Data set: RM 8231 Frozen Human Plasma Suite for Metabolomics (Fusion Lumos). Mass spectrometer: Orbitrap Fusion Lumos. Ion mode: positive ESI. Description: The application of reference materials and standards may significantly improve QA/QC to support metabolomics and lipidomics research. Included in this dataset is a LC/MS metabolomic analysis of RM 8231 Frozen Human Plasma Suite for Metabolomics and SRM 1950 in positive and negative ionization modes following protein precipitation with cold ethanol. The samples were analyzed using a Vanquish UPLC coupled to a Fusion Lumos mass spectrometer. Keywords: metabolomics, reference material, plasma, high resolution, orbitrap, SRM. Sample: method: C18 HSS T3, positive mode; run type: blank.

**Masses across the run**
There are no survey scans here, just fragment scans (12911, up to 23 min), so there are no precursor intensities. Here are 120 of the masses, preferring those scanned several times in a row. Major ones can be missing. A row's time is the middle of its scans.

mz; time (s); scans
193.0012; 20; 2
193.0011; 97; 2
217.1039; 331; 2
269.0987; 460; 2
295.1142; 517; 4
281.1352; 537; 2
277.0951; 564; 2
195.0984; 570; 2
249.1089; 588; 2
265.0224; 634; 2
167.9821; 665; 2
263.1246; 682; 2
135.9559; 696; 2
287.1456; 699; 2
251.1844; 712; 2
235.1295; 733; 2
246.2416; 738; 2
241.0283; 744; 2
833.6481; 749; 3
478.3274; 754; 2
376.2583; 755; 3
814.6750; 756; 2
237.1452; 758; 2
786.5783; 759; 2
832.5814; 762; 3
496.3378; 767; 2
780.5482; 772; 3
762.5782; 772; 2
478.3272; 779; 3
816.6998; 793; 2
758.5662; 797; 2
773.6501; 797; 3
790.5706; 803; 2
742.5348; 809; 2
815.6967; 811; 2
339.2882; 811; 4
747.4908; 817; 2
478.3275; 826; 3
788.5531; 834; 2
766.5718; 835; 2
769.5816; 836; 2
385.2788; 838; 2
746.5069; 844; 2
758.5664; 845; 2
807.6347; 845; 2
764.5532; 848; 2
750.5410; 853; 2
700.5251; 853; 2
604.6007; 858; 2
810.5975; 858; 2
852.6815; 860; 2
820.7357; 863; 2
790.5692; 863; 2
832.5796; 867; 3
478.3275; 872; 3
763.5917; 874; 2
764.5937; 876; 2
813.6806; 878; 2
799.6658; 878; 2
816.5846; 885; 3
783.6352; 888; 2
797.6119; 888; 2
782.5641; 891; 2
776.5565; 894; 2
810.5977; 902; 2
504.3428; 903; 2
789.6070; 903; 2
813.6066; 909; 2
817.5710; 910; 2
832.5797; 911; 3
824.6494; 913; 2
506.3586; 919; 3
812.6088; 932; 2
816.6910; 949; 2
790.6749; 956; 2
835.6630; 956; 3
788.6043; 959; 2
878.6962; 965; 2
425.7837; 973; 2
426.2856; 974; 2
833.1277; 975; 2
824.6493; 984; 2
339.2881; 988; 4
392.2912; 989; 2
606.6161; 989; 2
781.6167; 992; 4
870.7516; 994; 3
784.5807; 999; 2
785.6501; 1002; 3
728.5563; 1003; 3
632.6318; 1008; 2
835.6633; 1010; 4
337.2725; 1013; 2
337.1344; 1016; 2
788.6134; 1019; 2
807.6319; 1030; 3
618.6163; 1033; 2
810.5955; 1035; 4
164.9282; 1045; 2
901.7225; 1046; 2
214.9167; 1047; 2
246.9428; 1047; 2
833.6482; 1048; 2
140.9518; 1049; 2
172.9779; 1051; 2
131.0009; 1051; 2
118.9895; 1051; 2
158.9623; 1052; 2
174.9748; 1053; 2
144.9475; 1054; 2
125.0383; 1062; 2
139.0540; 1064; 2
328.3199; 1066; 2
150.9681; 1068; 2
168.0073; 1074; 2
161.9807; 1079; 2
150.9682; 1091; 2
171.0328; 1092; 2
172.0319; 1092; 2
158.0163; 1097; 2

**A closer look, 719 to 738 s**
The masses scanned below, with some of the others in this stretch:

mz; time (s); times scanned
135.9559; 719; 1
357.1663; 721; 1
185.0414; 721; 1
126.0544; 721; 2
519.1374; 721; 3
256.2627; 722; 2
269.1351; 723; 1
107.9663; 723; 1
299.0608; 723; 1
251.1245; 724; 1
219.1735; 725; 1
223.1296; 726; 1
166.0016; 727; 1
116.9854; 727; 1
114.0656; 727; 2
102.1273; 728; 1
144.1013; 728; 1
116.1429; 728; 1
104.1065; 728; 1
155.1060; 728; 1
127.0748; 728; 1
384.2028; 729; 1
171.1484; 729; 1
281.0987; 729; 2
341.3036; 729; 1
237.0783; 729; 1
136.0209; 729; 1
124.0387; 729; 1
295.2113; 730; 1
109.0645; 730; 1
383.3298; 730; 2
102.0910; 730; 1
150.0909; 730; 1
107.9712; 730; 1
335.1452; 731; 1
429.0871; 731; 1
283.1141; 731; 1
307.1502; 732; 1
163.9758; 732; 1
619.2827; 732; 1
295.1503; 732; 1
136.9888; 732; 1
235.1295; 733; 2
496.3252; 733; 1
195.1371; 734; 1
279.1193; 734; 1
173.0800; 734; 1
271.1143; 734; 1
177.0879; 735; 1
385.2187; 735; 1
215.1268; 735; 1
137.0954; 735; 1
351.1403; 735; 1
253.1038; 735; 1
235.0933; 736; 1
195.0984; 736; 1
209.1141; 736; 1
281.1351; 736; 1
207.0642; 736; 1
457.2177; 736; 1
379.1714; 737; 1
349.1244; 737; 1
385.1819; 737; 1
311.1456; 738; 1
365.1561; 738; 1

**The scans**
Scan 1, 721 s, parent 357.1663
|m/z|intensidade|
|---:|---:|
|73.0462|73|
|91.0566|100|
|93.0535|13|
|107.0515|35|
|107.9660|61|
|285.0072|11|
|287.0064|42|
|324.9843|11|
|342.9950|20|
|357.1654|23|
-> Fragments with one fitting formula: 93.0535 C3H9O3+.

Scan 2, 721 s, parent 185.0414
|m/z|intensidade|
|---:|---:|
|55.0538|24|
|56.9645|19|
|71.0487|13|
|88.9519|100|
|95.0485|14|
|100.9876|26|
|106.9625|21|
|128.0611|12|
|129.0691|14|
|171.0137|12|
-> Best ion formula, uncertain: C12H9S+. A better scan would help confirm this. Some main peaks are unassigned, so the spectrum may be mixed.

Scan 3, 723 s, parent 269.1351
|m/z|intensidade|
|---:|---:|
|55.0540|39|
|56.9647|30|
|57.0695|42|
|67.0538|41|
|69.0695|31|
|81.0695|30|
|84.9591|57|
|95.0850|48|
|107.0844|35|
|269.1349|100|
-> Best ion formula, uncertain: C12H22NaO5+. The call may need more than this one scan.
Annotated peaks: 55.0540 C4H7+ | 57.0695 C4H9+ | 67.0538 C5H7+ | 69.0695 C5H9+ | 81.0695 C6H9+ (loss of C6H13NaO5) | 95.0850 C7H11+ (loss of C5H11NaO5) | 107.0844 C8H11+ | 269.1349 C12H22NaO5+ precursor

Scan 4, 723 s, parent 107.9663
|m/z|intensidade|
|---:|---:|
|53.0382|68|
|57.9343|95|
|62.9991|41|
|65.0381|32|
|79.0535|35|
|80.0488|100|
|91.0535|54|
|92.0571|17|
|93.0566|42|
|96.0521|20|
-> No confident match or formula.

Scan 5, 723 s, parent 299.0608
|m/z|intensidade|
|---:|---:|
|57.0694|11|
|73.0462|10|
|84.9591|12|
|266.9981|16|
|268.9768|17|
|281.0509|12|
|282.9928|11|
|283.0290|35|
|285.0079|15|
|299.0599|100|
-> Fragments with one fitting formula: 57.0694 C4H9+.

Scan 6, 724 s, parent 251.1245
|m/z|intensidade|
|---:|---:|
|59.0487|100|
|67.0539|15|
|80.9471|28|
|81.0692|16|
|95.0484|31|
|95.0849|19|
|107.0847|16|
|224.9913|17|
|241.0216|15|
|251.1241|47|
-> Best ion formula, uncertain: C12H20NaO4+. The call may need more than this one scan.
Annotated peaks: 59.0487 C3H7O+ (loss of C9H13NaO3) | 67.0539 C5H7+ (loss of C7H13NaO4) | 81.0692 C6H9+ (loss of C6H11NaO4) | 95.0484 C6H7O+ (loss of C6H13NaO3) | 95.0849 C7H11+ (loss of C5H9NaO4) | 107.0847 C8H11+ (loss of C4H9NaO4) | 251.1241 C12H20NaO4+ precursor

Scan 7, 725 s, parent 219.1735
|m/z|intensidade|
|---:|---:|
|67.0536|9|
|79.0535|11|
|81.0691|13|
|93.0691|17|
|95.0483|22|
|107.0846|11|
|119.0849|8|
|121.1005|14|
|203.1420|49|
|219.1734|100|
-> Composition C15H23O+; not identified further.
Structure candidates for C15H24O2 [M+H-H2O]+, most likely first: 0.28 3,5-Di-tert-butyl-4-hydroxybenzyl alcohol, CC(C)(C)c1cc(CO)cc(C(C)(C)C)c1O | 0.72 other
Annotated peaks: 67.0536 C5H7+ (loss of C10H16O) | 79.0535 C6H7+ (loss of C9H16O) | 81.0691 C6H9+ (loss of C9H14O) | 93.0691 C7H9+ (loss of C8H14O) | 95.0483 C6H7O+ (loss of C9H16) | 107.0846 C8H11+ (loss of C7H12O) | 119.0849 C9H11+ (loss of C6H12O) | 121.1005 C9H13+ (loss of C6H10O) | 203.1420 C14H19O+ (loss of CH4) | 219.1734 C15H23O+ precursor

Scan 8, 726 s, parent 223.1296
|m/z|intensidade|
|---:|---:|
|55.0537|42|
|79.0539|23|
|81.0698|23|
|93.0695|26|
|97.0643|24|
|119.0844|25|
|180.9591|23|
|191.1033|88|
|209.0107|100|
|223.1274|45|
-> Precursor loses CH4O to 191.1033. Fragments with one fitting formula: 97.0643 C6H9O+, 81.0698 C6H9+, 55.0537 C4H7+.

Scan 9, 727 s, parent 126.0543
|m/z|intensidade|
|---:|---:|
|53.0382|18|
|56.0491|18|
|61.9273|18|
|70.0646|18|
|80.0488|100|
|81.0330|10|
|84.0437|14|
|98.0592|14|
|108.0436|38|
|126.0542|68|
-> Ion C6H8NO2+, likely [M+H]+ of C6H7NO2; structure open.
Structure candidates for C6H7NO2 [M+H]+, most likely first: 0.11 4-Aminocatechol, Nc1ccc(O)c(O)c1 | 0.04 4-iminocyclohexa-1,5-diene-1,3-diol, N=C1C=CC(O)=CC1O | 0.03 3-aminobenzene-1,2-diol, Nc1cccc(O)c1O | 0.82 other
Annotated peaks: 53.0382 C4H5+ (loss of C2H3NO2) | 56.0491 C3H6N+ (loss of C3H2O2) | 70.0646 C4H8N+ (loss of C2O2) | 80.0488 C5H6N+ (loss of CH2O2) | 81.0330 C5H5O+ (loss of CH3NO) | 84.0437 C4H6NO+ (loss of C2H2O) | 98.0592 C5H8NO+ (loss of CO) | 108.0436 C6H6NO+ (loss of H2O) | 126.0542 C6H8NO2+ precursor

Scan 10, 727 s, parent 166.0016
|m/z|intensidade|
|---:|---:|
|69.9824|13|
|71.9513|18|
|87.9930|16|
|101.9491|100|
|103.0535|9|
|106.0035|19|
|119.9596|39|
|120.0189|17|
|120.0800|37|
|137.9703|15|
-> Reads as inorganic or metal-containing ion. A better scan would help confirm this.

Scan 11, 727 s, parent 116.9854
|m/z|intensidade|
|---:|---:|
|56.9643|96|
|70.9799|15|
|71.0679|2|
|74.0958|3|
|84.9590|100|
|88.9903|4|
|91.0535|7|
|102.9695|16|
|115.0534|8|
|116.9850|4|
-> Reads as inorganic or metal-containing ion.

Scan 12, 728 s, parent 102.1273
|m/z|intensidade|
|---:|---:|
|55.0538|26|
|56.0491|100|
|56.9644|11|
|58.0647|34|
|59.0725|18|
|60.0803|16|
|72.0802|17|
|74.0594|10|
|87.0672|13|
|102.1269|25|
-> Ion C6H16N+, likely [M+H]+ of C6H15N; structure open.

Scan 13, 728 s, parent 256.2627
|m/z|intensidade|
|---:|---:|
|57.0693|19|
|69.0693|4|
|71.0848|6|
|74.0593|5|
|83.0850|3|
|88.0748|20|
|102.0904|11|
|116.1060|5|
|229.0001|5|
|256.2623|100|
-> [M+H]+, C16H33NO, CCCCCCCCCCCCCCCC(N)=O, Palmitamide [level 2] Chain, branch and double-bond positions are not determined. Belongs to Fatty Acyls.
Annotated peaks: 57.0693 C4H9+ (loss of C12H25NO) | 69.0693 C5H9+ (loss of C11H25NO) | 71.0848 C5H11+ (loss of C11H23NO) | 74.0593 C3H8NO+ (loss of C13H26) | 83.0850 C6H11+ (loss of C10H23NO) | 88.0748 C4H10NO+ (loss of C12H24) | 102.0904 C5H12NO+ (loss of C11H22) | 116.1060 C6H14NO+ (loss of C10H20) | 256.2623 C16H34NO+ precursor

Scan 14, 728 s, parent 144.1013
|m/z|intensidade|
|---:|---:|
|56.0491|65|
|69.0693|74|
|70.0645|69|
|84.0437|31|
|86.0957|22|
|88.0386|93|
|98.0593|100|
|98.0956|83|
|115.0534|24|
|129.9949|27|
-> Composition C7H14NO2+; not identified further.
Annotated peaks: 56.0491 C3H6N+ (loss of C4H8O2) | 69.0693 C5H9+ (loss of C2H5NO2) | 70.0645 C4H8N+ (loss of C3H6O2) | 84.0437 C4H6NO+ (loss of C3H8O) | 86.0957 C5H12N+ (loss of C2H2O2) | 88.0386 C3H6NO2+ (loss of C4H8) | 98.0593 C5H8NO+ (loss of C2H6O) | 98.0956 C6H12N+ (loss of CH2O2)

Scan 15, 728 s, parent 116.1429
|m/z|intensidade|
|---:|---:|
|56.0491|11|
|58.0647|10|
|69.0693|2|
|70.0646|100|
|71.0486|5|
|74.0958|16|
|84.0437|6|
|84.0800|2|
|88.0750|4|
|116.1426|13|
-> Best ion formula, uncertain: C7H18N+. Some main peaks are unassigned, so the spectrum may be mixed.

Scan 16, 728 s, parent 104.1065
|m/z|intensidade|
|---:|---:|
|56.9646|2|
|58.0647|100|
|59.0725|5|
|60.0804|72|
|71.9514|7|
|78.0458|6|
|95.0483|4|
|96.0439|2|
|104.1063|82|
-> [M]+ of C5H14NO; a weak lead is Choline, C[N+](C)(C)CCO or something close to it. Class: Organonitrogen compounds.
Structure candidates for C5H14NO [M]+, most likely first: 0.46 Choline, C[N+](C)(C)CCO | 0.54 other
Annotated peaks: 58.0647 C3H8N+ (loss of C2H6O) | 60.0804 C3H10N+ (loss of C2H4O) | 104.1063 C5H14NO+ precursor

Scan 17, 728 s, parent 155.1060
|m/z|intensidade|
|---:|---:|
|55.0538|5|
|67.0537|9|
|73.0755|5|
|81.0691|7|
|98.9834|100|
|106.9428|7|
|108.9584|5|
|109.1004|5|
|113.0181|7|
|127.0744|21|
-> Ion C9H15O2+, likely [M+H]+ of C9H14O2; structure open. Some main peaks are unassigned, so the spectrum may be mixed.

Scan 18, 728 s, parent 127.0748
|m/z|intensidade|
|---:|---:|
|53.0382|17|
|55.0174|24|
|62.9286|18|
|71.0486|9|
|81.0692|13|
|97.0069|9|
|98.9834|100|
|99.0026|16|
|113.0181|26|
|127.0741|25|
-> Composition C7H11O2+; not identified further. A better scan would help confirm this. Some main peaks are unassigned, so the spectrum may be mixed.

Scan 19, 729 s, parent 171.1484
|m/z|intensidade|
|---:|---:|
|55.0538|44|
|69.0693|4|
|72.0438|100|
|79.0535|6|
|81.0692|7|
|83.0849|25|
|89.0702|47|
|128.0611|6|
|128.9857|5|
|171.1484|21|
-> Ion C9H19N2O+, likely [M+H]+ of C9H18N2O; structure open.
Structure candidates for C9H18N2O [M+H]+, most likely first: 0.48 3-Cyclohexyl-1,1-dimethylurea, CN(C)C(=O)NC1CCCCC1 | 0.52 other
Annotated peaks: 55.0538 C4H7+ (loss of C5H12N2O) | 69.0693 C5H9+ (loss of C4H10N2O) | 72.0438 C3H6NO+ (loss of C6H13N) | 79.0535 C6H7+ | 81.0692 C6H9+ (loss of C3H10N2O) | 83.0849 C6H11+ (loss of C3H8N2O) | 89.0702 C3H9N2O+ (loss of C6H10) | 171.1484 C9H19N2O+ precursor

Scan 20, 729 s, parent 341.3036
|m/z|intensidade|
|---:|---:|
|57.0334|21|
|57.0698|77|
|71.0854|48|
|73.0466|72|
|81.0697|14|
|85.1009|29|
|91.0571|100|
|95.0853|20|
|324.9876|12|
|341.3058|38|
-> Composition C21H41O3+; not identified further. Class: Glycerolipids.
Annotated peaks: 57.0334 C3H5O+ | 57.0698 C4H9+ | 71.0854 C5H11+ | 81.0697 C6H9+ | 85.1009 C6H13+ | 95.0853 C7H11+ | 341.3058 C21H41O3+ precursor

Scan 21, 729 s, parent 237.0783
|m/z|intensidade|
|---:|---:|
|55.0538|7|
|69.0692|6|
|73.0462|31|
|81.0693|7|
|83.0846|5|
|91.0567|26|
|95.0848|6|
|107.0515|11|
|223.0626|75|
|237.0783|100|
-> Reads as siloxane background ion.

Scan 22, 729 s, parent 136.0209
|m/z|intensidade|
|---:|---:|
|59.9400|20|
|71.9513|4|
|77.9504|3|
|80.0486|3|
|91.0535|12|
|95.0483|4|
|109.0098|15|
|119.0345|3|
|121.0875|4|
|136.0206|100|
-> Best ion formula, uncertain: C7H6NS+. May be an in-source fragment.

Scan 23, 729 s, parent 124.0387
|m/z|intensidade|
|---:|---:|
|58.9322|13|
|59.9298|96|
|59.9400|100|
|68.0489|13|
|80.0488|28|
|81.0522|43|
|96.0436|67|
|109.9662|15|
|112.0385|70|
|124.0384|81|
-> Ion C6H6NO2+, likely [M+H]+ of C6H5NO2; structure open.

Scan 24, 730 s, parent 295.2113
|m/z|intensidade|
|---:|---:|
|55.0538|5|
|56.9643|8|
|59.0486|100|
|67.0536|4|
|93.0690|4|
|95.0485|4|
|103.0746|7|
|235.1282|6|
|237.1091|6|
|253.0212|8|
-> Ion C14H31O6+, likely [M+H]+ of C14H30O6; structure open. Class: Organooxygen compounds.
Structure candidates for C14H30O6 [M+H]+, most likely first: 0.06 1,4-bis[2-(2-methoxyethoxy)ethoxy]butane, COCCOCCOCCCCOCCOCCOC | 0.05 CC(O)COC(C)COCCOCC(C)OCC(C)O | 0.89 other
Annotated peaks: 55.0538 C4H7+ | 59.0486 C3H7O+ | 67.0536 C5H7+ | 93.0690 C7H9+ | 95.0485 C6H7O+ | 103.0746 C5H11O2+ (loss of C9H20O4)

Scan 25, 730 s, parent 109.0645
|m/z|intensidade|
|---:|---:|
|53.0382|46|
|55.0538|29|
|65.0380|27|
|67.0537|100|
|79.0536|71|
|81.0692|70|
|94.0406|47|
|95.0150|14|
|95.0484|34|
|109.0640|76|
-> Composition C7H9O+; not identified further.
Annotated peaks: 53.0382 C4H5+ (loss of C3H4O) | 55.0538 C4H7+ (loss of C3H2O) | 65.0380 C5H5+ (loss of C2H4O) | 67.0537 C5H7+ (loss of C2H2O) | 79.0536 C6H7+ (loss of CH2O) | 81.0692 C6H9+ (loss of CO) | 94.0406 C6H6O+• | 95.0484 C6H7O+ (loss of CH2) | 109.0640 C7H9O+ precursor

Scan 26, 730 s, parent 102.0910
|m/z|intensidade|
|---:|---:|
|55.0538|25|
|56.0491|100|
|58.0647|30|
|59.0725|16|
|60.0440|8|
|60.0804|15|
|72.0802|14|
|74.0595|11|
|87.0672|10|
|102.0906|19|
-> Composition C5H12NO+; not identified further. May be an in-source fragment.
Annotated peaks: 55.0538 C4H7+ (loss of CH5NO) | 56.0491 C3H6N+ (loss of C2H6O) | 58.0647 C3H8N+ (loss of C2H4O) | 60.0440 C2H6NO+ (loss of C3H6) | 60.0804 C3H10N+ (loss of C2H2O) | 72.0802 C4H10N+ (loss of CH2O) | 74.0595 C3H8NO+ (loss of C2H4) | 102.0906 C5H12NO+ precursor

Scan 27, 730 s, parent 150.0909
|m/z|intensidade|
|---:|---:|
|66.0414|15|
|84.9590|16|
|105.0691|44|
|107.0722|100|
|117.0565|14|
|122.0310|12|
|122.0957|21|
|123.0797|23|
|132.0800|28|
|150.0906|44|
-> Ion C9H12NO+, likely [M+H]+ of C9H11NO; structure open. Class: Benzene and substituted derivatives.
Structure candidates for C9H11NO [M+H]+, most likely first: 0.07 N-(2,6-dimethylphenyl)formamide, Cc1cccc(C)c1NC=O | 0.07 N-(2,4-Dimethylphenyl)formamide, Cc1ccc(NC=O)c(C)c1 | 0.86 other
Annotated peaks: 105.0691 C8H9+ (loss of CH3NO) | 107.0722 C7H9N+• | 117.0565 C8H7N+• | 122.0957 C8H12N+ (loss of CO) | 123.0797 C8H11O+ (loss of HCN) | 132.0800 C9H10N+ (loss of H2O) | 150.0906 C9H12NO+ precursor

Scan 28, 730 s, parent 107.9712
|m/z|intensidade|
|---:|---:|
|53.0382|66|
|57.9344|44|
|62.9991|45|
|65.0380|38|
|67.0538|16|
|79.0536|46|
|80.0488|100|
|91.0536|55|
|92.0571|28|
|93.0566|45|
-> No annotation.

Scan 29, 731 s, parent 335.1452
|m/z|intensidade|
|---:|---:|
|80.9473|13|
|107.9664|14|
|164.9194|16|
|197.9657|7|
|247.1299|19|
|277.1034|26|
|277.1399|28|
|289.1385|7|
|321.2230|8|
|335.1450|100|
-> Best ion formula, uncertain: C16H24NaO6+.

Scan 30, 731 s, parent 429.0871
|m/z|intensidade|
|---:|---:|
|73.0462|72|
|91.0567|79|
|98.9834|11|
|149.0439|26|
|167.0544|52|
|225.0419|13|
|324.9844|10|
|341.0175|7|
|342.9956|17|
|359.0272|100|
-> Reads as siloxane background ion.

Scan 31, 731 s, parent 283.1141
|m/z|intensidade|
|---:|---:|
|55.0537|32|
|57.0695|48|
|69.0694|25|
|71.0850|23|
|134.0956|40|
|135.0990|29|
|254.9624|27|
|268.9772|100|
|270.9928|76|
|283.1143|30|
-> Best ion formula, uncertain: C12H20NaO6+. Another ion of the same compound would help confirm this.

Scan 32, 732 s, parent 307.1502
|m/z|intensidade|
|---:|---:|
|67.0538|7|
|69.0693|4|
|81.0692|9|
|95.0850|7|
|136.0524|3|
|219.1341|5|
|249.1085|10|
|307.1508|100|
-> Composition C15H24NaO5+; not identified further.
Annotated peaks: 67.0538 C5H7+ | 69.0693 C5H9+ | 81.0692 C6H9+ | 95.0850 C7H11+ | 219.1341 C12H20NaO2+ (loss of C3H4O3) | 249.1085 C12H18NaO4+ (loss of C3H6O) | 307.1508 C15H24NaO5+ precursor

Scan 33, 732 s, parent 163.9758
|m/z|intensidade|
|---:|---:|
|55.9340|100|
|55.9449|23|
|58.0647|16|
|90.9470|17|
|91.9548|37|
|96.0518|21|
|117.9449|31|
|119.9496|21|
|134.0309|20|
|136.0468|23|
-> Reads as inorganic or metal-containing ion.

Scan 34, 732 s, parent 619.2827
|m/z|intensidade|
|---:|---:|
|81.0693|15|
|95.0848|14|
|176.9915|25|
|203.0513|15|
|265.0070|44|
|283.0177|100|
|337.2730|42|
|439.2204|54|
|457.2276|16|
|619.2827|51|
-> Ion C27H49NaO12P+, likely [M+Na]+ of C27H49O12P; structure open. Class: Glycerophospholipids.
Annotated peaks: 81.0693 C6H9+ | 95.0848 C7H11+ | 176.9915 C3H7NaO5P+ | 203.0513 C6H12NaO6+ | 265.0070 C6H11NaO8P+ | 283.0177 C6H13NaO9P+ | 439.2204 C21H37NaO6P+ (loss of C6H12O6) | 457.2276 C21H39NaO7P+ (loss of C6H10O5) | 619.2827 C27H49NaO12P+ precursor

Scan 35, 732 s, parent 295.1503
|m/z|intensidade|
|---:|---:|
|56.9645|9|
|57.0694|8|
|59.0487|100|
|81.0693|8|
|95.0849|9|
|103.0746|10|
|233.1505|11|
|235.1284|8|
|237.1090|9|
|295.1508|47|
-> Best ion formula, uncertain: C14H24NaO5+. A better scan would help confirm this.
Annotated peaks: 57.0694 C4H9+ | 59.0487 C3H7O+ | 81.0693 C6H9+ | 95.0849 C7H11+ | 103.0746 C5H11O2+ (loss of C9H13NaO3) | 233.1505 C13H22NaO2+ (loss of CH2O3) | 235.1284 C12H20NaO3+ (loss of C2H4O2) | 237.1090 C11H18NaO4+ (loss of C3H6O) | 295.1508 C14H24NaO5+ precursor

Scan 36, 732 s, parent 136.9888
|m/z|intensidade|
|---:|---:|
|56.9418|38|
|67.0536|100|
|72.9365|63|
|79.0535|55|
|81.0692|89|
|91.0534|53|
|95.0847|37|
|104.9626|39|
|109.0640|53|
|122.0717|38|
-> Reads as iron adduct ion (FeC2H9O3+). A better scan would help confirm this.

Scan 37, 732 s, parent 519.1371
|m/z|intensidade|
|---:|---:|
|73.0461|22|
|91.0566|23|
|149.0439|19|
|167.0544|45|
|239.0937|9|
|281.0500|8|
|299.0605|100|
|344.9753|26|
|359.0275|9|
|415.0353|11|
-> Reads as siloxane background ion.

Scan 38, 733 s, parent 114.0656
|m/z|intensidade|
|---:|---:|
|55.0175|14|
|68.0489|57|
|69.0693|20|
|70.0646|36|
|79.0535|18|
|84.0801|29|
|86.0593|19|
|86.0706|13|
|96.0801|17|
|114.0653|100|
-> Ion C4H8N3O+, likely [M+H]+ of C4H7N3O; structure open.

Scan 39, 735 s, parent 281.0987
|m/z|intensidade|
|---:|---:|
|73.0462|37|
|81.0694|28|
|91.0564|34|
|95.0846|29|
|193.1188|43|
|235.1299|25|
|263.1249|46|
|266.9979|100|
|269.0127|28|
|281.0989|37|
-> Best ion formula, uncertain: C12H18NaO6+.
Annotated peaks: 81.0694 C6H9+ | 95.0846 C7H11+ (loss of C5H7NaO6) | 193.1188 C10H18NaO2+ (loss of C2O4) | 281.0989 C12H18NaO6+ precursor

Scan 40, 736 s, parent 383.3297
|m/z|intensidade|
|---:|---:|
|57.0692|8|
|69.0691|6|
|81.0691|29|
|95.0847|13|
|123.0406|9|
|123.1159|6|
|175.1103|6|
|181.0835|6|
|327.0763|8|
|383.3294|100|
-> [M+H]+ of C27H42O; a weak lead is 3,5-cholestadien-7-one, CC(C)CCCC(C)C1CCC2C3C(=O)C=C4C=CCCC4(C)C3CCC12C or something close to it. Class: Steroids and steroid derivatives.
Structure candidates for C27H42O [M+H]+, most likely first: 0.41 3,5-cholestadien-7-one, CC(C)CCCC(C)C1CCC2C3C(=O)C=C4C=CCCC4(C)C3CCC12C | 0.20 CC(C)CCCC(C)C1CCC2C3=CC=C4CC(=O)CCC4(C)C3CCC21C | 0.06 CC(C)CCCC(C)C1CCC2C3=CC(=O)C4CC=CCC4(C)C3CCC21C | 0.33 other
Annotated peaks: 57.0692 C4H9+ | 69.0691 C5H9+ | 81.0691 C6H9+ | 95.0847 C7H11+ | 123.1159 C9H15+ | 175.1103 C12H15O+ | 383.3294 C27H43O+ precursor

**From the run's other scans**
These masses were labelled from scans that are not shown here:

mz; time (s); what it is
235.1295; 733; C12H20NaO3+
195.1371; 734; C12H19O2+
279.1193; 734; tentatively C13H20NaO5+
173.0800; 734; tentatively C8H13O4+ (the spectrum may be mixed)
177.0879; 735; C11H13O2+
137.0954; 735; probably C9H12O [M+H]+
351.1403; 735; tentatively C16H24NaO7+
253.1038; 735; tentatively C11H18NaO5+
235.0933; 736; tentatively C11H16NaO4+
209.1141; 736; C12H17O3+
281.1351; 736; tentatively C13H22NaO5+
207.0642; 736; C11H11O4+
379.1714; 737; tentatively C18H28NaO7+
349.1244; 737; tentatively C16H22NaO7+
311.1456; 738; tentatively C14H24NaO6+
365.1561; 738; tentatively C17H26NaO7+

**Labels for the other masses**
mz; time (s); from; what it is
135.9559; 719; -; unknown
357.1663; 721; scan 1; unknown
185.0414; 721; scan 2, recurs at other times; tentatively C12H9S+ (the spectrum may be mixed) (perhaps background, or a peak's tail)
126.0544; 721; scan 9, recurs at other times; probably C6H7NO2 [M+H]+ (perhaps background, or a peak's tail)
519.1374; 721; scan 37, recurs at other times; probably a siloxane background ion (perhaps background, or a peak's tail)
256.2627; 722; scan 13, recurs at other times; putatively Palmitamide or an isomer, C16H33NO [M+H]+, usually a lab contaminant (perhaps background, or a peak's tail)
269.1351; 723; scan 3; tentatively C12H22NaO5+
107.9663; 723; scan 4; unknown
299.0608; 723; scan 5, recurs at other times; unknown (perhaps background, or a peak's tail)
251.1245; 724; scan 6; tentatively C12H20NaO4+
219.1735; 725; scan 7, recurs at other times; C15H23O+ (perhaps background, or a peak's tail)
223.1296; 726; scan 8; unknown
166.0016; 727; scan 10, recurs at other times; probably an inorganic or metal-containing ion (perhaps background, or a peak's tail)
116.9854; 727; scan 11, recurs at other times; probably an inorganic or metal-containing ion (perhaps background, or a peak's tail)
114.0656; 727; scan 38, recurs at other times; probably C4H7N3O [M+H]+ (perhaps background, or a peak's tail)
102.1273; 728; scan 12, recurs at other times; probably C6H15N [M+H]+ (perhaps background, or a peak's tail)
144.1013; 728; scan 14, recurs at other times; C7H14NO2+ (perhaps background, or a peak's tail)
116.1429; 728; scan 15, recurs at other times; tentatively C7H18N+ (the spectrum may be mixed) (perhaps background, or a peak's tail)
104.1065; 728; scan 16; tentatively Choline or an isomer, C5H14NO [M]+
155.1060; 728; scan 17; probably C9H14O2 [M+H]+ (the spectrum may be mixed)
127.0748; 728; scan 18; probably C7H11O2+ (the spectrum may be mixed)
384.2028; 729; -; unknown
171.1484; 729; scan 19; probably C9H18N2O [M+H]+
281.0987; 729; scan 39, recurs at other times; tentatively C12H18NaO6+ (perhaps background, or a peak's tail)
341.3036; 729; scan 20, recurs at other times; C21H41O3+ (perhaps background, or a peak's tail)
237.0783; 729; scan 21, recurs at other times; probably a siloxane background ion (perhaps background, or a peak's tail)
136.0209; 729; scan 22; tentatively C7H6NS+
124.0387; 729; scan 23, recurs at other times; probably C6H5NO2 [M+H]+ (perhaps background, or a peak's tail)
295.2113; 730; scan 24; probably C14H30O6 [M+H]+
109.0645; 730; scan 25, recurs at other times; C7H9O+ (perhaps background, or a peak's tail)
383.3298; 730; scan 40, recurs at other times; tentatively 3,5-cholestadien-7-one or an isomer, C27H42O [M+H]+ (perhaps background, or a peak's tail)
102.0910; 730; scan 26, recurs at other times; C5H12NO+ (perhaps background, or a peak's tail)
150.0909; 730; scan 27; probably C9H11NO [M+H]+
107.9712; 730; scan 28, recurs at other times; unknown (perhaps background, or a peak's tail)
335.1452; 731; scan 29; tentatively C16H24NaO6+
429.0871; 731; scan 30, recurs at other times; probably a siloxane background ion (perhaps background, or a peak's tail)
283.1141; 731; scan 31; tentatively C12H20NaO6+
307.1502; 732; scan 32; C15H24NaO5+
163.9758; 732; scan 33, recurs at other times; probably an inorganic or metal-containing ion (perhaps background, or a peak's tail)
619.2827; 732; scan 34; probably C27H49O12P [M+Na]+
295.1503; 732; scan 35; tentatively C14H24NaO5+
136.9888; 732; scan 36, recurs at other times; probably an iron adduct ion (perhaps background, or a peak's tail)
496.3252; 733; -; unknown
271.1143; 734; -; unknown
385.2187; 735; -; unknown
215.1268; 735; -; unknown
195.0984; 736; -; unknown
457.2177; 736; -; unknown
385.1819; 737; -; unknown